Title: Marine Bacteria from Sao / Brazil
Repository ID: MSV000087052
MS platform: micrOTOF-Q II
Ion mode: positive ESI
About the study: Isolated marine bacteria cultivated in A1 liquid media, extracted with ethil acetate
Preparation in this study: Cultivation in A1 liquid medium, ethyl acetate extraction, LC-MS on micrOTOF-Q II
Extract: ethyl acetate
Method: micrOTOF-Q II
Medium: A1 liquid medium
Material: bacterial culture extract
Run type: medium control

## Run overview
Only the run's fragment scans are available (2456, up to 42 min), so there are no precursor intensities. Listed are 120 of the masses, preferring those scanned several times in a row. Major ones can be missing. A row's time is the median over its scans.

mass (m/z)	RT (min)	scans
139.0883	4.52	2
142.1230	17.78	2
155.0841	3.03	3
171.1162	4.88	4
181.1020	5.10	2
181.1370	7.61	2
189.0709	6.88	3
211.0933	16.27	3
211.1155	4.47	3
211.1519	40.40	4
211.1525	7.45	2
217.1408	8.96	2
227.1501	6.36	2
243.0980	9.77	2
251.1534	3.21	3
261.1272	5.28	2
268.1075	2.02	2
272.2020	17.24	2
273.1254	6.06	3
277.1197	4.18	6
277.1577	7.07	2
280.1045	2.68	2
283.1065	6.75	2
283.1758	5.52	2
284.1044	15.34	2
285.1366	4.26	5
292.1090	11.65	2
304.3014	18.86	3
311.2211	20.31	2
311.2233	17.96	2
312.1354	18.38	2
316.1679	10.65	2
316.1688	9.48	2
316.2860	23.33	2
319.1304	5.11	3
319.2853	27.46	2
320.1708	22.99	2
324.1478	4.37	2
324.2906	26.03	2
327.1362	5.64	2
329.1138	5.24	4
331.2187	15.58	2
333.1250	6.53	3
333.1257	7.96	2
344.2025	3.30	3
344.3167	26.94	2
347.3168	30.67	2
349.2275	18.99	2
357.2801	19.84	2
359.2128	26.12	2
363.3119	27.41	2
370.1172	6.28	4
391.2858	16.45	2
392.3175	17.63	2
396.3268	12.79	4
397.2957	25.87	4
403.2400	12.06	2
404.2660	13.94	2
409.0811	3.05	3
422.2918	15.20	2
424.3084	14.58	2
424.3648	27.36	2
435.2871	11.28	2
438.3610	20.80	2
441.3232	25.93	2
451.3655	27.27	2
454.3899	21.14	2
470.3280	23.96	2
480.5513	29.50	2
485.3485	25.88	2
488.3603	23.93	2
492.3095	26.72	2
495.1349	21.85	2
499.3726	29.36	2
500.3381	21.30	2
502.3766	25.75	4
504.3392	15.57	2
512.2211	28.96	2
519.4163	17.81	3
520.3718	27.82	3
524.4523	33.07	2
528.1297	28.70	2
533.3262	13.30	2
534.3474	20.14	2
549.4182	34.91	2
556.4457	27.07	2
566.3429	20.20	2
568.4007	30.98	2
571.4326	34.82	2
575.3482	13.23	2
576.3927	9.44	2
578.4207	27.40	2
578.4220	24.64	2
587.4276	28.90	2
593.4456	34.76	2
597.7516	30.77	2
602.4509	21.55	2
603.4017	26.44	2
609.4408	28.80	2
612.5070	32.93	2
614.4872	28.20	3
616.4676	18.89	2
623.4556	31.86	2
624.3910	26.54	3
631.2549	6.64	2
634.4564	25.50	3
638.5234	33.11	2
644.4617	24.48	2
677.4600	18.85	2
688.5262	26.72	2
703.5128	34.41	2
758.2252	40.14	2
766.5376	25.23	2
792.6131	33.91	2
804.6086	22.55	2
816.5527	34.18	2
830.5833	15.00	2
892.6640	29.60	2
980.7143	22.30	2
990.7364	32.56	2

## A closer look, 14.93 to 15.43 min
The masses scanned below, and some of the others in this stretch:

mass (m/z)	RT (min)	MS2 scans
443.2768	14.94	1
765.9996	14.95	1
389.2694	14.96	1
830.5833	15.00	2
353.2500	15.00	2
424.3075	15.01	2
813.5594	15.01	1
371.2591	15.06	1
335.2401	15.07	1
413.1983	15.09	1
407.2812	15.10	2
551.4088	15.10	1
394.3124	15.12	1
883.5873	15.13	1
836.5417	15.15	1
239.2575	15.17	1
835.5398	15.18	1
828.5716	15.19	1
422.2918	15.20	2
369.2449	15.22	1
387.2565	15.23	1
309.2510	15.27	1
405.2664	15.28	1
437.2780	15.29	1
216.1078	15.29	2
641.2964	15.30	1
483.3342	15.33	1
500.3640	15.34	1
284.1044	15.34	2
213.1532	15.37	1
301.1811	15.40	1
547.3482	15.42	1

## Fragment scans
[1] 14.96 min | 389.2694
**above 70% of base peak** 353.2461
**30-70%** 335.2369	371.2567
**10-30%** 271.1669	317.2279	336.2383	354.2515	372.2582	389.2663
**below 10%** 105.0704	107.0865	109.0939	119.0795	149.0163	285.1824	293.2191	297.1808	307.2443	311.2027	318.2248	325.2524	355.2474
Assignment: Likely formula C24H36O4 ([M+H]+, ion C24H37O4+). Class: Steroids and steroid derivatives.
Peak formulas, by exact mass: 105.0704 = C8H9+; 271.1669 = C18H23O2+; 335.2369 = C24H31O+ loss of 3 H2O; 353.2461 = C24H33O2+ loss of 2 H2O; 371.2567 = C24H35O3+ loss of H2O; 389.2663 = C24H37O4+ precursor

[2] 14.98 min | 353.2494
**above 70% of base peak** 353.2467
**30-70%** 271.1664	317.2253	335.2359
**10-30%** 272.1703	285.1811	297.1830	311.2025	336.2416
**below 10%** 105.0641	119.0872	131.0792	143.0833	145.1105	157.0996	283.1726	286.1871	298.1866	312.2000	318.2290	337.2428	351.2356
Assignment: Elutes with scan 1, and the two masses fit one molecule, C24H36O4, as [M+H]+ there and [M+H-2H2O]+ here. The ion is then C24H33O2+.
Peak formulas, by exact mass: 143.0833 = C11H11+; 157.0996 = C12H13+; 271.1664 = C18H23O2+ loss of C6H10; 285.1811 = C19H25O2+ loss of C5H8; 297.1830 = C20H25O2+ loss of C4H8; 317.2253 = C24H29+ loss of 2 H2O; 335.2359 = C24H31O+ loss of H2O; 353.2467 = C24H33O2+ precursor

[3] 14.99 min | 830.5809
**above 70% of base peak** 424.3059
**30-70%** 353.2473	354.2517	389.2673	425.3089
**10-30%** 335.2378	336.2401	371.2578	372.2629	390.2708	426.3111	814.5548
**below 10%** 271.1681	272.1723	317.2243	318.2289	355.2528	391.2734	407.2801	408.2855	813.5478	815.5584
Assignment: Likely 7-Ketodeoxycholic acid, CC(CCC(=O)O)C1CCC2C3C(=O)CC4CC(O)CCC4(C)C3CC(O)C12C or a close isomer (C24H38O5, [2M+NH4]+). Another ion of the same compound would help confirm this.
Peak formulas, by exact mass: 271.1681 = C18H23O2+; 317.2243 = C24H29+; 335.2378 = C24H31O+; 353.2473 = C24H33O2+; 371.2578 = C24H35O3+; 389.2673 = C24H37O4+; 424.3059 = C24H42NO5+; 425.3089 = C21H45O8+; 813.5478 = C48H77O10+ loss of NH3

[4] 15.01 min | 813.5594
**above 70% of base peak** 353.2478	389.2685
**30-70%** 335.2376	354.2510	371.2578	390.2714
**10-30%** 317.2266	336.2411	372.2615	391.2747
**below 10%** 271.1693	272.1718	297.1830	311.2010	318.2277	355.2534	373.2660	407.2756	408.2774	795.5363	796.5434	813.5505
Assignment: Appears at about the same time as scan 3, and the two masses fit one molecule, C24H38O5, as [2M+NH4]+ there and [2M+H]+ here. The ion is then C48H77O10+.
Peak formulas, by exact mass: 271.1693 = C18H23O2+; 297.1830 = C20H25O2+; 317.2266 = C24H29+; 335.2376 = C24H31O+; 353.2478 = C24H33O2+; 371.2578 = C24H35O3+; 389.2685 = C24H37O4+; 407.2756 = C24H39O5+; 813.5505 = C48H77O10+ precursor

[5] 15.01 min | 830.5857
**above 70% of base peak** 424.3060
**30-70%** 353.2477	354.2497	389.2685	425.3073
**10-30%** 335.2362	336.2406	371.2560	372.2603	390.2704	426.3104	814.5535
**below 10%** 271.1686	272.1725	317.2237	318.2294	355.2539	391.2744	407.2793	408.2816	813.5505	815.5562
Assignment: Tentatively 3-alpha-7-beta-12-keto, CC(CCC(=O)O)C1CCC2C3C(O)CC4CC(O)CCC4(C)C3CC(=O)C12C (C24H38O5, [2M+NH4]+). Class: Steroids and steroid derivatives. Another ion of the same compound would help confirm this.
Peak formulas, by exact mass: 271.1686 = C18H23O2+; 317.2237 = C24H29+; 335.2362 = C24H31O+; 353.2477 = C24H33O2+; 354.2497 = C16H36NO7+; 371.2560 = C24H35O3+; 389.2685 = C24H37O4+; 407.2793 = C24H39O5+; 424.3060 = C24H42NO5+; 425.3073 = C21H45O8+; 813.5505 = C48H77O10+ loss of NH3

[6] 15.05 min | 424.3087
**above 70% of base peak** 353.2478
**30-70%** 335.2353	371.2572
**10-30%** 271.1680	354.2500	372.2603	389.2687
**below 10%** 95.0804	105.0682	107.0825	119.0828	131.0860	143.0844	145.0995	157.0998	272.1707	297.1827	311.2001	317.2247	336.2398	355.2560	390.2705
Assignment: Elutes with scan 3, and together they fit one molecule, C24H38O5, as [2M+NH4]+ there and [M+NH4]+ here. Likely 7-Ketodeoxycholic acid, CC(CCC(=O)O)C1CCC2C3C(=O)CC4CC(O)CCC4(C)C3CC(O)C12C or a close isomer (C24H38O5, [M+NH4]+).
Peak formulas, by exact mass: 105.0682 = C8H9+; 143.0844 = C11H11+; 145.0995 = C11H13+; 335.2353 = C24H31O+; 353.2478 = C24H33O2+; 371.2572 = C24H35O3+ loss of 2 H2O + NH3; 389.2687 = C24H37O4+ loss of H2O + NH3
Possible structures for C24H38O5 [M+NH4]+ (probability): 7-Ketodeoxycholic acid, CC(CCC(=O)O)C1CCC2C3C(=O)CC4CC(O)CCC4(C)C3CC(O)C12C (0.31); not listed (0.69)

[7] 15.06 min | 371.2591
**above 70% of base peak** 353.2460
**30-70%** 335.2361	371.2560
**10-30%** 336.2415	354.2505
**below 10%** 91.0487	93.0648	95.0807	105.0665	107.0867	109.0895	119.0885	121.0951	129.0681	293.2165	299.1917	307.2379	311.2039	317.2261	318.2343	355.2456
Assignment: Comes out with scan 3, and the two masses fit one molecule, C24H38O5, as [2M+NH4]+ there and [M+H-2H2O]+ here. That would make the ion C24H35O3+.
Peak formulas, by exact mass: 307.2379 = C23H31+ loss of CH2O2 + H2O; 317.2261 = C24H29+ loss of 3 H2O; 335.2361 = C24H31O+ loss of 2 H2O; 353.2460 = C24H33O2+ loss of H2O; 371.2560 = C24H35O3+ precursor

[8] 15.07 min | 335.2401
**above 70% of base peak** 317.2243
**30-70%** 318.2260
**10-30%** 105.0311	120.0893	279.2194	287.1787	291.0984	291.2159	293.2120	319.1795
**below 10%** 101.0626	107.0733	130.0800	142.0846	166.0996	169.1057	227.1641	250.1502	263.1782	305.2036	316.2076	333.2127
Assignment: Tentative composition C24H31O+. Another ion of the same compound would help confirm this.

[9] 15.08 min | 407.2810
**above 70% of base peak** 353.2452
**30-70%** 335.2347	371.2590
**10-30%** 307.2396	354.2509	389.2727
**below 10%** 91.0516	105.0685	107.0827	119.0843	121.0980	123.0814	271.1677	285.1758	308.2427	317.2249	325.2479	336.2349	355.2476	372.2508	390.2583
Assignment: Composition C24H39O5+; not identified further.
Peak formulas, by exact mass: 105.0685 = C8H9+; 119.0843 = C9H11+; 307.2396 = C23H31+; 335.2347 = C24H31O+; 353.2452 = C24H33O2+ loss of 3 H2O; 371.2590 = C24H35O3+ loss of 2 H2O

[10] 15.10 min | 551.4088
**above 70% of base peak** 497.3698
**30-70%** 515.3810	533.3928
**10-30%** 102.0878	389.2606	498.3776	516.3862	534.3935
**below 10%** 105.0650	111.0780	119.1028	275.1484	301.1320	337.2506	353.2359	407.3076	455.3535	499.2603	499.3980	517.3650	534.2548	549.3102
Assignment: Likely formula C31H54N2O6 ([M+H]+, ion C31H55N2O6+). Class: Steroids and steroid derivatives.
Peak formulas, by exact mass: 105.0650 = C3H9N2O2+; 275.1484 = C13H23O6+; 389.2606 = C19H37N2O6+; 407.3076 = C20H43N2O6+; 455.3535 = C30H47O3+; 497.3698 = C31H49N2O3+ loss of 3 H2O; 498.3776 = C28H52NO6+ loss of C3H3N; 515.3810 = C31H51N2O4+ loss of 2 H2O; 517.3650 = C30H49N2O5+; 533.3928 = C31H53N2O5+ loss of H2O
Possible structures for C31H54N2O6 [M+H]+ (probability): Murecholamide, CC(=O)N(O)CCCCCNC(=O)CCC(C)C1CCC2C3C(O)CC4CC(O)CCC4(C)C3CC(O)C12C (0.49); not listed (0.51)

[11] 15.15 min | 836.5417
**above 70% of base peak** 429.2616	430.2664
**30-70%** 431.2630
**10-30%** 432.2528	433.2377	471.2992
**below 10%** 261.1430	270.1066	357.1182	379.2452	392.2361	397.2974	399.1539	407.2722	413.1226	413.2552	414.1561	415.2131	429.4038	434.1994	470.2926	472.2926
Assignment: Composition C48H76NaO10+; not identified further. The selected precursor is its M+1 isotope peak.

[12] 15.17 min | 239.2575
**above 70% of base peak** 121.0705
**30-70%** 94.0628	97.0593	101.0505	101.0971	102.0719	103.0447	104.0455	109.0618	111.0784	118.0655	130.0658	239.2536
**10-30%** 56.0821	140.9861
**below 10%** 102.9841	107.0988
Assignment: No confident match or formula.

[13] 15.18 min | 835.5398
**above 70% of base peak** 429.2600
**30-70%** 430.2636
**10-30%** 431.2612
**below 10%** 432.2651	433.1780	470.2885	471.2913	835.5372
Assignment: Composition C48H76NaO10+; not identified further. Class: Steroids and steroid derivatives.

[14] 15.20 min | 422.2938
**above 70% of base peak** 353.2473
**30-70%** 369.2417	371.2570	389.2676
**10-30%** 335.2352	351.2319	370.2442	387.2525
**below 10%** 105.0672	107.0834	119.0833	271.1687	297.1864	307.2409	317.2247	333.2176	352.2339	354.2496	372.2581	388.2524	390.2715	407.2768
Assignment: Likely formula C24H36O5 ([M+NH4]+, ion C24H40NO5+).

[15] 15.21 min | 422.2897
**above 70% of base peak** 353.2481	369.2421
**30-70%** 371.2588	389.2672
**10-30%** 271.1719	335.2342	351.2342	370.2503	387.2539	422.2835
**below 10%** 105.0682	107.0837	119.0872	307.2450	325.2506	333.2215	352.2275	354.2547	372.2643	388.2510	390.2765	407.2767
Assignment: Composition C24H40NO5+; not identified further. A better scan would help confirm this.

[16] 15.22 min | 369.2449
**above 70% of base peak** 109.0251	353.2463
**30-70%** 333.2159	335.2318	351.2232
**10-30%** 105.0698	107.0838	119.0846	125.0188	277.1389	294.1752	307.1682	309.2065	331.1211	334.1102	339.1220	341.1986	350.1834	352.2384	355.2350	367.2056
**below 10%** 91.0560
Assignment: Comes out with scan 14, and the two masses fit one molecule, C24H36O5, as [M+NH4]+ there and [M+H-2H2O]+ here. So this ion is probably C24H33O3+.

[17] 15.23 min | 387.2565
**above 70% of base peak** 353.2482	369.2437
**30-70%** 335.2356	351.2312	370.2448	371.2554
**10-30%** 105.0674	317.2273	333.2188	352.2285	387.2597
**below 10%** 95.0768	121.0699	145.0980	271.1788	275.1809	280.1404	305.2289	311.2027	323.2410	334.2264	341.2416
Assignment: Comes out with scan 14, and the two masses fit one molecule, C24H36O5, as [M+NH4]+ there and [M+H-H2O]+ here. That would make the ion C24H35O4+.
Peak formulas, by exact mass: 333.2188 = C24H29O+ loss of 3 H2O; 351.2312 = C24H31O2+ loss of 2 H2O; 369.2437 = C24H33O3+ loss of H2O

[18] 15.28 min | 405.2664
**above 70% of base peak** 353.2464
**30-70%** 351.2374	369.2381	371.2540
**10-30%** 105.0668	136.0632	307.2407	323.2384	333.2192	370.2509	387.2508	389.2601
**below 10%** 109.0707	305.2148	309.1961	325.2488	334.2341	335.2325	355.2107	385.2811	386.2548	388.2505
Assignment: Elutes with scan 14, and together they fit one molecule, C24H36O5, as [M+NH4]+ there and [M+H]+ here. So this ion is probably C24H37O5+.

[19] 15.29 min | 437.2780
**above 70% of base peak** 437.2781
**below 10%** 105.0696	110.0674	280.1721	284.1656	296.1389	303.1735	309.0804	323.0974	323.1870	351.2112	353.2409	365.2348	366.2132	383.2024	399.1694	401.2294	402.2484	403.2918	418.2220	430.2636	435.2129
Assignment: Low-mass fragments fit 105.0696 C8H9+.

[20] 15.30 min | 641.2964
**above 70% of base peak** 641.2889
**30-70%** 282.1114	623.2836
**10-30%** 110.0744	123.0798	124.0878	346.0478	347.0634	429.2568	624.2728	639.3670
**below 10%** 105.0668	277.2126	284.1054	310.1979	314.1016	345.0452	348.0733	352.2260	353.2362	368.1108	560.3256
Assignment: Mass differences fit H2O to 623.2836. Formula candidates: C30H45N2O13+, score 0.62; C36H41N4O7+, score 0.13. Under C30H45N2O13+: assigned product ions: 623.2836 C30H43N2O12+, 429.2568 C21H37N2O7+, 352.2260 C23H30NO2+, 348.0733 C9H18NO13+, 347.0634 C19H11N2O5+, 314.1016 C17H16NO5+, 310.1979 C17H28NO4+, 284.1054 C20H14NO+, 282.1114 C17H16NO3+, 123.0798 C8H11O+, 105.0668 C3H9N2O2+.

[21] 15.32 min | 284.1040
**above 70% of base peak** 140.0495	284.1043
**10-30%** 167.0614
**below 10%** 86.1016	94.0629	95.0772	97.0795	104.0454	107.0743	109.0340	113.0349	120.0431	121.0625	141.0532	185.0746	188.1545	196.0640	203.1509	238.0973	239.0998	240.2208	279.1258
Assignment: Likely formula C15H13N3O3 ([M+H]+, ion C15H14N3O3+). Class: Indoles and derivatives.
Peak formulas, by exact mass: 113.0349 = C4H5N2O2+; 120.0431 = C7H6NO+; 140.0495 = C10H6N+; 238.0973 = C14H12N3O+ loss of CH2O2; 284.1043 = C15H14N3O3+ precursor
Possible structures for C15H13N3O3 [M+H]+ (probability): 2-(9H-pyrido[3,4-b]indole-3-carbonylamino)propanoic acid, CC(NC(=O)c1cc2c(cn1)[nH]c1ccccc12)C(=O)O (0.38); methyl 2-(9H-pyrido[3,4-b]indole-3-carbonylamino)acetate, COC(=O)CNC(=O)c1cc2c(cn1)[nH]c1ccccc12 (0.15); not listed (0.47)

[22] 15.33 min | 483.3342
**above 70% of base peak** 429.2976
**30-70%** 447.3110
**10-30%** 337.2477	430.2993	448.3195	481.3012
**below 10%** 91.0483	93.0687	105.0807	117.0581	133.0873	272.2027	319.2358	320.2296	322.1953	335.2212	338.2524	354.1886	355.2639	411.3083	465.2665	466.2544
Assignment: Likely formula C27H46O7 ([M+H]+, ion C27H47O7+). Class: Steroids and steroid derivatives.
Peak formulas, by exact mass: 93.0687 = C7H9+; 335.2212 = C20H31O4+; 337.2477 = C24H33O+; 355.2639 = C24H35O2+; 411.3083 = C24H43O5+ loss of C3H4O2; 429.2976 = C27H41O4+ loss of 3 H2O; 447.3110 = C27H43O5+ loss of 2 H2O

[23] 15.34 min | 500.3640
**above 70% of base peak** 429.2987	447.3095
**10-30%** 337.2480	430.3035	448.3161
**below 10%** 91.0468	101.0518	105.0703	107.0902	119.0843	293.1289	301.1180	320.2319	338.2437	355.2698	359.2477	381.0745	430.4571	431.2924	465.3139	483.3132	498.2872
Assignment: Elutes with scan 22, and the two masses fit one molecule, C27H46O7, as [M+H]+ there and [M+NH4]+ here. So this ion is probably C27H50NO7+.
Peak formulas, by exact mass: 105.0703 = C8H9+; 337.2480 = C24H33O+; 429.2987 = C27H41O4+; 447.3095 = C27H43O5+ loss of 2 H2O + NH3
Possible structures for C27H46O7 [M+NH4]+ (probability): CC(CCC(=O)OCC(O)CO)C1CCC2C3C(O)CC4CC(O)CCC4(C)C3CC(O)C12C (in silico) (0.13); CC(CCC(=O)OC(CO)CO)C1CCC2C3C(O)CC4CC(O)CCC4(C)C3CC(O)C12C (in silico) (0.07); not listed (0.80)

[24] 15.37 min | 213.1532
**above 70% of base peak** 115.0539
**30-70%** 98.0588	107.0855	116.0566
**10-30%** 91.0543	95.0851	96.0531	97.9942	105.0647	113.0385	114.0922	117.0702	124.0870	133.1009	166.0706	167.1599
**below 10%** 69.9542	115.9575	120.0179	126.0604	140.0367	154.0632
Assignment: No annotation.

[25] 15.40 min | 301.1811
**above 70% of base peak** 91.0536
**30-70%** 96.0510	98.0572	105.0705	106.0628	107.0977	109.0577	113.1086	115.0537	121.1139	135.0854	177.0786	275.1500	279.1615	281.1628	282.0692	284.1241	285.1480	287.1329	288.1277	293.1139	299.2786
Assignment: Mass differences fit C6H12O6 to 121.1139. Low-mass fragments fit 115.0537 C9H7+.

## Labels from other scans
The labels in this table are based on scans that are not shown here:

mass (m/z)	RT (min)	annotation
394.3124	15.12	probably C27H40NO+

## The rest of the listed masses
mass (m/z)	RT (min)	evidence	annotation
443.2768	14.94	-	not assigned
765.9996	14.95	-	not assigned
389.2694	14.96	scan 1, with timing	probably [M+H-H2O]+ of the molecule that gives 424.3075 (likely 7-Ketodeoxycholic acid or an isomer)
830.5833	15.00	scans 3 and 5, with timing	probably [2M+NH4]+ of the molecule that gives 424.3075 (likely 7-Ketodeoxycholic acid or an isomer)
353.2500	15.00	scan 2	C24H33O2+
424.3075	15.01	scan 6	likely 7-Ketodeoxycholic acid or an isomer, C24H38O5 [M+NH4]+
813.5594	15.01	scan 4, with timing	probably [2M+H]+ of the molecule that gives 424.3075 (likely 7-Ketodeoxycholic acid or an isomer)
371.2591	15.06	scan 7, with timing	probably [M+H-2H2O]+ of the molecule that gives 424.3075 (likely 7-Ketodeoxycholic acid or an isomer)
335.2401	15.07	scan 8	tentatively C24H31O+
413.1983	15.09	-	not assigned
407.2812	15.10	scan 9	C24H39O5+
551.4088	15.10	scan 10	probably C31H54N2O6 [M+H]+
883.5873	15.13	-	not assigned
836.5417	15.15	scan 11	perhaps an isotope peak of C48H76NaO10+
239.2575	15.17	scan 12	not assigned
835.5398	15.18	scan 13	C48H76NaO10+
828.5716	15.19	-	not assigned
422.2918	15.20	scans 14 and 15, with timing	probably [M+NH4]+ of the molecule that gives 405.2664 (C24H36O5)
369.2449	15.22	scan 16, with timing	probably [M+H-2H2O]+ of the molecule that gives 405.2664 (C24H36O5)
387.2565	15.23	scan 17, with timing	probably [M+H-H2O]+ of the molecule that gives 405.2664 (C24H36O5)
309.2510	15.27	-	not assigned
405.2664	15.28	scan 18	probably C24H36O5 [M+H]+
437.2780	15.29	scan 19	not assigned
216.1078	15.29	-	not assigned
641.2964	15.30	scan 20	not assigned
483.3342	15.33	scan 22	probably C27H46O7 [M+H]+
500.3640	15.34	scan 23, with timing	probably [M+NH4]+ of the molecule that gives 483.3342 (C27H46O7)
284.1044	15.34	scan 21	probably C15H13N3O3 [M+H]+
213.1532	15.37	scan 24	not assigned
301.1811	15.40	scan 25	not assigned
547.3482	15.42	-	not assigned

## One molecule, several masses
- At 15.01 min, 5 masses probably come from one molecule, likely 7-Ketodeoxycholic acid or an isomer (C24H38O5): 424.3075 [M+NH4]+, 389.2694 [M+H-H2O]+, 371.2591 [M+H-2H2O]+, 813.5594 [2M+H]+ and 830.5833 [2M+NH4]+.
- At 15.28 min, 4 masses probably come from one molecule, C24H36O5: 405.2664 [M+H]+, 422.2918 [M+NH4]+, 387.2565 [M+H-H2O]+ and 369.2449 [M+H-2H2O]+.
- At 15.33 min, 2 masses probably come from one molecule, C27H46O7: 483.3342 [M+H]+ and 500.3640 [M+NH4]+.